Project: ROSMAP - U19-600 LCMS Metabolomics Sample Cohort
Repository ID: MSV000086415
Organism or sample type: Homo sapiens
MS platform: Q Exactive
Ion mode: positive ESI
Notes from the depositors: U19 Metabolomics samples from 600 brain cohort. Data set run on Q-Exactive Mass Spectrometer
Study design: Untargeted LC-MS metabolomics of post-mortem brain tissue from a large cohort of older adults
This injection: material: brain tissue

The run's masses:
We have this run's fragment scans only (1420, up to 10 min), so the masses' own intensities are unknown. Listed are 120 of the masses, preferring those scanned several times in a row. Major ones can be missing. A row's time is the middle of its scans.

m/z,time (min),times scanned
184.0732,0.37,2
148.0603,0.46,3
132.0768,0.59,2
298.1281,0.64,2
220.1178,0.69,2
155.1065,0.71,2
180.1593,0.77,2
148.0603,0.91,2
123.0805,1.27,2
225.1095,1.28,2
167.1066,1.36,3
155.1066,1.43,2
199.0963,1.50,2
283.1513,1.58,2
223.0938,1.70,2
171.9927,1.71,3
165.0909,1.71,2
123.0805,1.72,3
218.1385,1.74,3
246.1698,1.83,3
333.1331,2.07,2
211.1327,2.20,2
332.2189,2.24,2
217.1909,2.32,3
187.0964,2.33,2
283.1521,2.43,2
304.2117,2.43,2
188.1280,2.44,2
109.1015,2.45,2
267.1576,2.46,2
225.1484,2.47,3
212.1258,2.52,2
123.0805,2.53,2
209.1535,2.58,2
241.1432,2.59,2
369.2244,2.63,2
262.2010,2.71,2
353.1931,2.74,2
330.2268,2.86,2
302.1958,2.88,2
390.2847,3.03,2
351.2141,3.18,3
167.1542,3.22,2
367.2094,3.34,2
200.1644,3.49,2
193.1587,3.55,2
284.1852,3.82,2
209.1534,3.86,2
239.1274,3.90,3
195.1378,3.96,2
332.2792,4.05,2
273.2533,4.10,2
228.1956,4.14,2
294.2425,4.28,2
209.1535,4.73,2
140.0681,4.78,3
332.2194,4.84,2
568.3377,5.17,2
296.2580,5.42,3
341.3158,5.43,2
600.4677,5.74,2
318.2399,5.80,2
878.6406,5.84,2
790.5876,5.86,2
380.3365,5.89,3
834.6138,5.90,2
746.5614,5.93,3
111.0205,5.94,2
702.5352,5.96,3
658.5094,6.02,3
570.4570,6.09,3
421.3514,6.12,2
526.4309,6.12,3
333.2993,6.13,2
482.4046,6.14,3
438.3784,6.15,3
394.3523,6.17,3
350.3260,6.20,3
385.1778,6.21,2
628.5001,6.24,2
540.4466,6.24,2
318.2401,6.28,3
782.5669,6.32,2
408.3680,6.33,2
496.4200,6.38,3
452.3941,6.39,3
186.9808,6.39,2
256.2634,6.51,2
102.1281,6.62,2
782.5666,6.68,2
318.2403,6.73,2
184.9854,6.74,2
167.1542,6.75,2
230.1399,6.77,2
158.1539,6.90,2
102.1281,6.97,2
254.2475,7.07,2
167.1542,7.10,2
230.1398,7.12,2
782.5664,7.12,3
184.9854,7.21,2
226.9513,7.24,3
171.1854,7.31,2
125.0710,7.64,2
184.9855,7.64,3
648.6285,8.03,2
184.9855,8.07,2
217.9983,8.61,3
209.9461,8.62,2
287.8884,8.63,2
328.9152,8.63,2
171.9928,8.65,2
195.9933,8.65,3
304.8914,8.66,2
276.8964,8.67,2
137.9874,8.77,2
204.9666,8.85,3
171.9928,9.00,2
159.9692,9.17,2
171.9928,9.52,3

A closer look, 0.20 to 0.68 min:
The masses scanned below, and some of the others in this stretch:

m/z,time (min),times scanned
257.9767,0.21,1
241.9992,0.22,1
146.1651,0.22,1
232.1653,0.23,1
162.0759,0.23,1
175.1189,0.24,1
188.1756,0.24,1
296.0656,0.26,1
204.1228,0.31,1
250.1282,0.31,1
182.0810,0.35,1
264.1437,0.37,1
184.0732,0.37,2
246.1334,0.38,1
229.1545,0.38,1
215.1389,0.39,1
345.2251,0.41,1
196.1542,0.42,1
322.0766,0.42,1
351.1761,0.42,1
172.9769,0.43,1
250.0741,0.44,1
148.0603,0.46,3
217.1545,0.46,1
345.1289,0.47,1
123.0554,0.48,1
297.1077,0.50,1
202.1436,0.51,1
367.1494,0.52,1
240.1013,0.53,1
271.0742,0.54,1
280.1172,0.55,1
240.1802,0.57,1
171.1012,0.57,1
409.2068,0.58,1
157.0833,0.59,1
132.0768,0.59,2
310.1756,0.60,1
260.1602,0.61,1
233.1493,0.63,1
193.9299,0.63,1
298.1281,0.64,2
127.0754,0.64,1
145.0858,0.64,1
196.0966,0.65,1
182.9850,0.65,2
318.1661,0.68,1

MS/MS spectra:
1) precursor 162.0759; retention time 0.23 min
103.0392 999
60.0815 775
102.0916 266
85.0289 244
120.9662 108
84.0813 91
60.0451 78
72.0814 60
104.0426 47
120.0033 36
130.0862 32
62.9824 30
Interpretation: Composition C6H12NO4+; not identified further.
Peak formulas, by exact mass: m/z 103.0392 C4H7O3+ (loss of C2H5NO); m/z 85.0289 C4H5O2+ (loss of C2H7NO2); m/z 84.0813 C5H10N+ (loss of CH2O4); m/z 72.0814 C4H10N+ (loss of C2H2O4); m/z 60.0815 C3H10N+; m/z 60.0451 C2H6NO+
Possible structures for C6H11NO4 [M+H]+ (probability): 3-aminoadipic acid, NC(CCC(=O)O)CC(=O)O 5%; Aminoadipate, NC(CCCC(=O)O)C(=O)O 4%; 6-amino-4-hydroxy-6-oxohexanoic acid, NC(=O)CC(O)CCC(=O)O 4%; not listed 87%

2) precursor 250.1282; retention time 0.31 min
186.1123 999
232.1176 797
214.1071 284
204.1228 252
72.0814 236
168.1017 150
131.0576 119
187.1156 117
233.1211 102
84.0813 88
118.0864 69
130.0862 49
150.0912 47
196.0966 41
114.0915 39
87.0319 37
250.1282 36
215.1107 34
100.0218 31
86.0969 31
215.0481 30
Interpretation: C10H20NO6+; most likely C10H19NO6 as [M+H]+. No structure assigned.
Peak formulas, by exact mass: m/z 250.1282 C10H20NO6+ (precursor); m/z 232.1176 C10H18NO5+ (loss of H2O); m/z 214.1071 C10H16NO4+ (loss of 2 H2O); m/z 204.1228 C9H18NO4+ (loss of CH2O2); m/z 196.0966 C10H14NO3+ (loss of 3 H2O); m/z 186.1123 C9H16NO3+ (loss of CH2O2 + H2O); m/z 168.1017 C9H14NO2+; m/z 150.0912 C9H12NO+; m/z 130.0862 C6H12NO2+; m/z 118.0864 C5H12NO2+; m/z 84.0813 C5H10N+; m/z 72.0814 C4H10N+
Possible structures for C10H19NO6 [M+H]+ (probability): CC(C)C(NCC(=O)C(O)C(O)CO)C(=O)O 23%; CC(C)C(NCC1(O)OCC(O)C1O)C(=O)O (in silico) 4%; O=C(O)C1CCCN1CC(O)C(O)C(O)CO 4%; not listed 69%

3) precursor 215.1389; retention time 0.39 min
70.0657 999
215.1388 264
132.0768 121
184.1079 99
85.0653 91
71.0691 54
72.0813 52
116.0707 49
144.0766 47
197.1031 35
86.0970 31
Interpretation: [M+H]+ of C10H18N2O3. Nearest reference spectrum H-Pro-Val-OH, CC(C)C(NC(=O)C1CCCN1)C(=O)O; the fit is partial, so an isomer is as likely. Belongs to Organic acids and derivatives / Carboxylic acids and derivatives.
Peak formulas, by exact mass: m/z 215.1388 C10H19N2O3+ (precursor); m/z 116.0707 C5H10NO2+ (loss of C5H9NO); m/z 86.0970 C5H12N+; m/z 72.0813 C4H10N+; m/z 70.0657 C4H8N+

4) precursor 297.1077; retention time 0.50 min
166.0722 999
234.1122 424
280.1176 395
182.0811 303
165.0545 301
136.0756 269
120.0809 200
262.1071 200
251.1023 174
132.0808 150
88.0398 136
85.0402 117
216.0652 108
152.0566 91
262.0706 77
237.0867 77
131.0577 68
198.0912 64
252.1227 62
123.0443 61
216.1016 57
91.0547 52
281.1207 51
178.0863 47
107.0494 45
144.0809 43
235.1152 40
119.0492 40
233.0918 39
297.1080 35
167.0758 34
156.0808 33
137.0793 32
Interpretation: [M+H]+ of C13H16N2O6; a weak lead is Aspartyltyrosine, NC(CC(=O)O)C(=O)NC(Cc1ccc(O)cc1)C(=O)O or something close to it. Class: Carboxylic acids and derivatives.
Peak formulas, by exact mass: m/z 297.1080 C13H17N2O6+ (precursor); m/z 262.0706 C13H12NO5+ (loss of H2O + NH3); m/z 251.1023 C12H15N2O4+ (loss of CH2O2); m/z 237.0867 C11H13N2O4+ (loss of C2H4O2); m/z 216.0652 C12H10NO3+; m/z 182.0811 C9H12NO3+; m/z 178.0863 C10H12NO2+; m/z 166.0722 C5H12NO5+; m/z 165.0545 C9H9O3+; m/z 152.0566 C4H10NO5+; m/z 144.0809 C10H10N+; m/z 136.0756 C8H10NO+; m/z 132.0808 C9H10N+; m/z 123.0443 C7H7O2+; m/z 120.0809 C8H10N+; m/z 107.0494 C7H7O+; m/z 91.0547 C7H7+; m/z 88.0398 C3H6NO2+; m/z 85.0402 C3H5N2O+

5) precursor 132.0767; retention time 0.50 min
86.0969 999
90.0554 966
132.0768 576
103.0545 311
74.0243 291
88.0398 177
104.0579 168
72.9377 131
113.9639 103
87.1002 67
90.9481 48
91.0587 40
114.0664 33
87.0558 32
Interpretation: Composition C4H10N3O2+; not identified further. Class: Carboxylic acids and derivatives.
Peak formulas, by exact mass: m/z 132.0768 C4H10N3O2+ (precursor); m/z 90.0554 C3H8NO2+ (loss of CH2N2); m/z 88.0398 C3H6NO2+ (loss of CH4N2); m/z 74.0243 C2H4NO2+ (loss of C2H6N2)

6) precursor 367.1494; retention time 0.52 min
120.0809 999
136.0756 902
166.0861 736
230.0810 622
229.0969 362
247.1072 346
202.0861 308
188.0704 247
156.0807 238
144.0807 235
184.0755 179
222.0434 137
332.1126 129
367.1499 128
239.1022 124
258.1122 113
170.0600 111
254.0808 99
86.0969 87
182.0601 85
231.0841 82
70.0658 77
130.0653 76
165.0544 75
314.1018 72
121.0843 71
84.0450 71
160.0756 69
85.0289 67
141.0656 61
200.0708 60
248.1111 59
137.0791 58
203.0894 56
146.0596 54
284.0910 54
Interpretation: C17H23N2O7+; most likely C17H22N2O7 as [M+H]+. No structure assigned.
Peak formulas, by exact mass: m/z 367.1499 C17H23N2O7+ (precursor); m/z 332.1126 C17H18NO6+ (loss of H2O + NH3); m/z 258.1122 C15H16NO3+; m/z 254.0808 C15H12NO3+; m/z 239.1022 C11H15N2O4+; m/z 230.0810 C13H12NO3+; m/z 229.0969 C13H13N2O2+; m/z 202.0861 C12H12NO2+; m/z 200.0708 C12H10NO2+; m/z 188.0704 C11H10NO2+; m/z 184.0755 C12H10NO+; m/z 182.0601 C12H8NO+; m/z 170.0600 C11H8NO+; m/z 166.0861 C9H12NO2+; m/z 165.0544 C9H9O3+; m/z 160.0756 C10H10NO+; m/z 156.0807 C11H10N+; m/z 146.0596 C9H8NO+; m/z 144.0807 C10H10N+; m/z 141.0656 C6H9N2O2+; m/z 136.0756 C8H10NO+; m/z 130.0653 C9H8N+; m/z 120.0809 C8H10N+; m/z 86.0969 C5H12N+; m/z 85.0289 C4H5O2+; m/z 84.0450 C4H6NO+; m/z 70.0658 C4H8N+
Possible structures for C17H22N2O7 [M+H]+ (probability): Tryptophan 2-C-mannoside, NC(Cc1c(C2OC(CO)C(O)C(O)C2O)[nH]c2ccccc12)C(=O)O 28%; 1-beta-D-Glucopyranosyl-L-tryptophan, NC(Cc1cn(C2OC(CO)C(O)C(O)C2O)c2ccccc12)C(=O)O 7%; not listed 65%

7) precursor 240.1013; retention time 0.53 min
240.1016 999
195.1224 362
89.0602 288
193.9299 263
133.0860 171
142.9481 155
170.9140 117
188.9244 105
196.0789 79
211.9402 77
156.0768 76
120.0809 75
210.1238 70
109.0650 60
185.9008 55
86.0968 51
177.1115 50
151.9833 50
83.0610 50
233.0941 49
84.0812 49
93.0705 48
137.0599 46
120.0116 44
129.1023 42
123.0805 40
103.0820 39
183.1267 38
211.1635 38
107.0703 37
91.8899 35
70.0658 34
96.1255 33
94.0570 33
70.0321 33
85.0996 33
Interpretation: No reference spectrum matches. Formula: undetermined. Fragments with one fitting formula: 137.0599 C8H9O2+, 133.0860 C6H13O3+, 129.1023 C6H13N2O+, 123.0805 C8H11O+, 120.0809 C8H10N+, 109.0650 C7H9O+, 107.0703 C4H11O3+, 93.0705 C7H9+, 89.0602 C4H9O2+, 86.0968 C5H12N+, 84.0812 C5H10N+, 83.0610 C4H7N2+. Often a marker: 133.0860 (polyethylene glycol unit), 120.0809 (phenylalanine immonium), 89.0602 (polyethylene glycol unit); isomers are possible.

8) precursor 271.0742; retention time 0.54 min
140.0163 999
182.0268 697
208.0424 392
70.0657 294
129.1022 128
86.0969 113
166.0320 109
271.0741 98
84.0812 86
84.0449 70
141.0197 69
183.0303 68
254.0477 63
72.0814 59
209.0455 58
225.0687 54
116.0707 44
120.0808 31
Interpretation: [M+H]+ of C11H14N2O4S; best candidate, uncertain: 3-(Cystein-S-yl)paracetamol, CC(=O)Nc1ccc(O)c(SCC(N)C(=O)O)c1. Class: Carboxylic acids and derivatives.
Peak formulas, by exact mass: m/z 271.0741 C11H15N2O4S+ (precursor); m/z 208.0424 C10H10NO2S+ (loss of CH5NO2); m/z 182.0268 C8H8NO2S+ (loss of C3H7NO2); m/z 166.0320 C8H8NOS+; m/z 140.0163 C6H6NOS+; m/z 116.0707 C5H10NO2+; m/z 86.0969 C5H12N+; m/z 84.0812 C5H10N+; m/z 84.0449 C4H6NO+; m/z 72.0814 C4H10N+; m/z 70.0657 C4H8N+
Possible structures for C11H14N2O4S [M+H]+ (probability): 3-(Cystein-S-yl)paracetamol, CC(=O)Nc1ccc(O)c(SCC(N)C(=O)O)c1 66%; CC(=O)Nc1ccc(O)cc1SCC(N)C(=O)O 3%; not listed 31%

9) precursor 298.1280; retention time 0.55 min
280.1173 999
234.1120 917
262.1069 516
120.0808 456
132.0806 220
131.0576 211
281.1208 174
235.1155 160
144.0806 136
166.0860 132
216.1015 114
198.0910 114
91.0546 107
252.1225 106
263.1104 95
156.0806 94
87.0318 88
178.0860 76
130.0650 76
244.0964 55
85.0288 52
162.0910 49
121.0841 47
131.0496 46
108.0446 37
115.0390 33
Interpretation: C14H20NO6+; most likely C14H19NO6 as [M+H]+. No structure assigned. Class: Carboxylic acids and derivatives.
Peak formulas, by exact mass: m/z 244.0964 C14H14NO3+ (loss of 3 H2O); m/z 234.1120 C13H16NO3+ (loss of CH2O2 + H2O); m/z 216.1015 C13H14NO2+; m/z 198.0910 C13H12NO+; m/z 178.0860 C10H12NO2+; m/z 166.0860 C9H12NO2+; m/z 162.0910 C10H12NO+; m/z 156.0806 C11H10N+; m/z 144.0806 C10H10N+; m/z 132.0806 C9H10N+; m/z 131.0496 C9H7O+; m/z 130.0650 C9H8N+; m/z 120.0808 C8H10N+; m/z 91.0546 C7H7+; m/z 85.0288 C4H5O2+
Possible structures for C14H19NO6 [M+H]+ (probability): O=C(O)C(Cc1ccccc1)NCC1(O)OCC(O)C1O 24%; O=C(O)C(Cc1ccccc1)NCC(=O)C(O)C(O)CO 19%; not listed 57%

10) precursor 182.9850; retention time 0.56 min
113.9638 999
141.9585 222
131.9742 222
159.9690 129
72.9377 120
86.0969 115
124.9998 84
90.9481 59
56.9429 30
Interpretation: Reads as inorganic or metal-containing ion.

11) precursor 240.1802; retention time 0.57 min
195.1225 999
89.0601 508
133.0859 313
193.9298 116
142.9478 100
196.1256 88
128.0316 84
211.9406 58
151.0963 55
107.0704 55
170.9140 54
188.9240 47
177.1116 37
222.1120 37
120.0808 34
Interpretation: [M+NH4]+ of C10H22O5; best candidate, uncertain: 3,6,9,12-Tetraoxatetradecan-1-ol, CCOCCOCCOCCOCCO. Class: Organooxygen compounds.
Peak formulas, by exact mass: m/z 195.1225 C8H19O5+ (loss of C2H7N); m/z 151.0963 C6H15O4+ (loss of C4H11NO); m/z 107.0704 C4H11O3+; m/z 89.0601 C4H9O2+
Possible structures for C10H22O5 [M+NH4]+ (probability): 3,6,9,12-Tetraoxatetradecan-1-ol, CCOCCOCCOCCOCCO 60%; not listed 40%

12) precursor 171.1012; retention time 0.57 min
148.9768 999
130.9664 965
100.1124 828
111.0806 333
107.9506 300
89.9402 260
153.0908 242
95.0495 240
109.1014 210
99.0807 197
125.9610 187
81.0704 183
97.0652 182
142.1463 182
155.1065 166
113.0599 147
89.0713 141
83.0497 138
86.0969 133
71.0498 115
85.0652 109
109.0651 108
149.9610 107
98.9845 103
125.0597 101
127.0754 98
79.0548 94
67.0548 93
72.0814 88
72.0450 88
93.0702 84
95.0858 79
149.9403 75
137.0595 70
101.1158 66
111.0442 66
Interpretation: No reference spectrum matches. Formula: undetermined. Losses from the precursor: H2O to 153.0908, C2H6O to 125.0597, C2H4O2 to 111.0806. Fragments with one fitting formula: 127.0754 C7H11O2+, 125.0597 C7H9O2+, 113.0599 C6H9O2+, 111.0806 C7H11O+, 111.0442 C6H7O2+, 109.1014 C8H13+, 109.0651 C7H9O+, 99.0807 C6H11O+, 97.0652 C6H9O+, 95.0858 C7H11+, 95.0495 C6H7O+, 93.0702 C7H9+, 85.0652 C5H9O+, 83.0497 C5H7O+, 81.0704 C6H9+, 79.0548 C6H7+, 67.0548 C5H7+.

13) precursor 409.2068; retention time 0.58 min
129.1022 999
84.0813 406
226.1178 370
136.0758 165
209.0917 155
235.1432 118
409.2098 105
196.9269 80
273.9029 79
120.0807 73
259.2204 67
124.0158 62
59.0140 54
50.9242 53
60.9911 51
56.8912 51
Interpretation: [M+H]+ of C19H28N4O6; a weak lead is Asp-Lys-Phe, NCCCCC(NC(=O)C(N)CC(=O)O)C(=O)NC(Cc1ccccc1)C(=O)O or something close to it. Class: Polypeptides.
Peak formulas, by exact mass: m/z 409.2098 C19H29N4O6+ (precursor); m/z 209.0917 C10H13N2O3+; m/z 136.0758 C8H10NO+; m/z 129.1022 C6H13N2O+; m/z 120.0807 C8H10N+; m/z 84.0813 C5H10N+

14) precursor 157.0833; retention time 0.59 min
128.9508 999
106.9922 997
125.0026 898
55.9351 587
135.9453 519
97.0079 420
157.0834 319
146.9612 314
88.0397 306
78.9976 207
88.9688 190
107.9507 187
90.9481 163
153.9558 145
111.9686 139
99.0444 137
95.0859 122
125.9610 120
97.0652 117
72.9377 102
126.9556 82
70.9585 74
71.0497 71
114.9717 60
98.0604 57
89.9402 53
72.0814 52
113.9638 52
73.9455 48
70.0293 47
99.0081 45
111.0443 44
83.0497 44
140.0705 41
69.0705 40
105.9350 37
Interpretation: Best ion formula, uncertain: C6H14NaO3+. This ion alone may not settle the call. Much of the strong signal is not assigned to this ion.

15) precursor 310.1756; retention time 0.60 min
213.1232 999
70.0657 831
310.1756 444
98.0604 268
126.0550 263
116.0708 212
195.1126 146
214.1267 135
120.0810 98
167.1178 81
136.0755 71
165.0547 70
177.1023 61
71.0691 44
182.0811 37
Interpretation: [M+H]+ of C15H23N3O4; probably Pro-Pro-Pro, O=C(O)C1CCCN1C(=O)C1CCCN1C(=O)C1CCCN1 or a near isomer. Class: Polypeptides.
Peak formulas, by exact mass: m/z 310.1756 C15H24N3O4+ (precursor); m/z 213.1232 C10H17N2O3+ (loss of C5H7NO); m/z 195.1126 C10H15N2O2+; m/z 177.1023 C10H13N2O+; m/z 167.1178 C9H15N2O+; m/z 165.0547 C9H9O3+; m/z 136.0755 C8H10NO+; m/z 126.0550 C6H8NO2+; m/z 120.0810 C8H10N+; m/z 116.0708 C5H10NO2+; m/z 98.0604 C5H8NO+; m/z 70.0657 C4H8N+

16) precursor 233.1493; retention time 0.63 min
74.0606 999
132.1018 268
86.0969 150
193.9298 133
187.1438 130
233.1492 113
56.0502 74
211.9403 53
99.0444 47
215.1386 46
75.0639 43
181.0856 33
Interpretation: C10H21N2O4+; most likely C10H20N2O4 as [M+H]+. No structure assigned. Class: Carboxylic acids and derivatives.
Peak formulas, by exact mass: m/z 233.1492 C10H21N2O4+ (precursor); m/z 215.1386 C10H19N2O3+ (loss of H2O); m/z 187.1438 C9H19N2O2+ (loss of CH2O2); m/z 132.1018 C6H14NO2+; m/z 99.0444 C5H7O2+; m/z 86.0969 C5H12N+; m/z 74.0606 C3H8NO+; m/z 56.0502 C3H6N+

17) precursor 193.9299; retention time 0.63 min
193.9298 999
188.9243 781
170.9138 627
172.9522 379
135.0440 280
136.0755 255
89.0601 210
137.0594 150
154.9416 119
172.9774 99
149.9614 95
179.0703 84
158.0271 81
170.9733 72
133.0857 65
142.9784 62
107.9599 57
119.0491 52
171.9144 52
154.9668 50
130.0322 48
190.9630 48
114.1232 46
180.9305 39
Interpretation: Reads as inorganic or metal-containing ion.

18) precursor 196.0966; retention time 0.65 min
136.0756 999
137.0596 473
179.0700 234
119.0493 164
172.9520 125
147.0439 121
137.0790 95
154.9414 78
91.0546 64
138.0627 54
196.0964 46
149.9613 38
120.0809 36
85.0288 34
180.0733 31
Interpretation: [M+H]+ of C10H13NO3, probably Tyrosine methyl ester, COC(=O)C(N)Cc1ccc(O)cc1. Class: Carboxylic acids and derivatives.
Peak formulas, by exact mass: m/z 196.0964 C10H14NO3+ (precursor); m/z 179.0700 C10H11O3+ (loss of NH3); m/z 147.0439 C9H7O2+; m/z 137.0596 C8H9O2+ (loss of C2H5NO); m/z 136.0756 C8H10NO+ tyrosine immonium; m/z 119.0493 C8H7O+ (loss of C2H7NO2); m/z 91.0546 C7H7+ benzyl/tropylium
Possible structures for C10H13NO3 [M+H]+ (probability): Tyrosine methyl ester, COC(=O)C(N)Cc1ccc(O)cc1 77%; not listed 23%

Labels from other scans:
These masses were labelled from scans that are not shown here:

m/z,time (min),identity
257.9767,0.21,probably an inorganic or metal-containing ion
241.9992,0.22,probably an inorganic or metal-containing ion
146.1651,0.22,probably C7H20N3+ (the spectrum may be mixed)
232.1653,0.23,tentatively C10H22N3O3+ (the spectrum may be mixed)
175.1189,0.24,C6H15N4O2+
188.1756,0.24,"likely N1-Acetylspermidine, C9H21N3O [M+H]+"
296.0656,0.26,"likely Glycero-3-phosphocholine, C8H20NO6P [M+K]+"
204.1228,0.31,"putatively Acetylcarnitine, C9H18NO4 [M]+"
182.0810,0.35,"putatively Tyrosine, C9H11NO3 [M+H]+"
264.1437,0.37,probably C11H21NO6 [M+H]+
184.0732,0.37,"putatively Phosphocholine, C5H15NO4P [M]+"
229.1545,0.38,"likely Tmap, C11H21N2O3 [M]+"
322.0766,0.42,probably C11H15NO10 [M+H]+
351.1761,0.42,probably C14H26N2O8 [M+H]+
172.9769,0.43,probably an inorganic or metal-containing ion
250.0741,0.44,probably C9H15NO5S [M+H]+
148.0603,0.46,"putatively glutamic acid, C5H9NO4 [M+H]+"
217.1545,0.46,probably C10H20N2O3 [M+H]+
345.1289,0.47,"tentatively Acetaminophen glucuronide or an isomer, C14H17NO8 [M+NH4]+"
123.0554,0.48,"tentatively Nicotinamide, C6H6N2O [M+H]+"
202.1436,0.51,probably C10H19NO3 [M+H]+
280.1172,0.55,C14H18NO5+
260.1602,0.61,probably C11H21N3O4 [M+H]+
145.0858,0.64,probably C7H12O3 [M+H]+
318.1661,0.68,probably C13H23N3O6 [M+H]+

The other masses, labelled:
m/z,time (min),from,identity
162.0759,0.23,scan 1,C6H12NO4+
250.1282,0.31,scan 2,probably C10H19NO6 [M+H]+
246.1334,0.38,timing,probably [M+H-H2O]+ of the molecule that gives 264.1437 (C11H21NO6)
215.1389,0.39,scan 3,"tentatively H-Pro-Val-OH or an isomer, C10H18N2O3 [M+H]+"
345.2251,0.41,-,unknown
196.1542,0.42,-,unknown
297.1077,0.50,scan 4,"tentatively Aspartyltyrosine or an isomer, C13H16N2O6 [M+H]+"
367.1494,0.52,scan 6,probably C17H22N2O7 [M+H]+
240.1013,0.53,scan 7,unknown
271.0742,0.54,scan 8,"tentatively 3-(Cystein-S-yl)paracetamol, C11H14N2O4S [M+H]+"
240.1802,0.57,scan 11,"tentatively 3,6,9,12-Tetraoxatetradecan-1-ol, C10H22O5 [M+NH4]+, usually a lab contaminant"
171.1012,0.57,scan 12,unknown
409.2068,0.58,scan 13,"tentatively Asp-Lys-Phe or an isomer, C19H28N4O6 [M+H]+"
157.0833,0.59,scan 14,tentatively C6H14NaO3+ (the spectrum may be mixed)
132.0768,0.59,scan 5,C4H10N3O2+
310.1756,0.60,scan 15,"likely Pro-Pro-Pro or an isomer, C15H23N3O4 [M+H]+"
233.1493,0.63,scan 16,probably C10H20N2O4 [M+H]+
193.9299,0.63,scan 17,probably an inorganic or metal-containing ion
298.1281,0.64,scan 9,probably C14H19NO6 [M+H]+
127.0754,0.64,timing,probably [M+H-H2O]+ of the molecule that gives 145.0858 (C7H12O3)
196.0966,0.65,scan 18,"likely Tyrosine methyl ester, C10H13NO3 [M+H]+"
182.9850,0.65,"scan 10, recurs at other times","probably an inorganic or metal-containing ion (perhaps background, or a peak's tail)"

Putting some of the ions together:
- At 0.37 min, 2 masses probably come from one molecule, C11H21NO6: 264.1437 [M+H]+ and 246.1334 [M+H-H2O]+.
- At 0.64 min, 2 masses probably come from one molecule, C7H12O3: 145.0858 [M+H]+ and 127.0754 [M+H-H2O]+.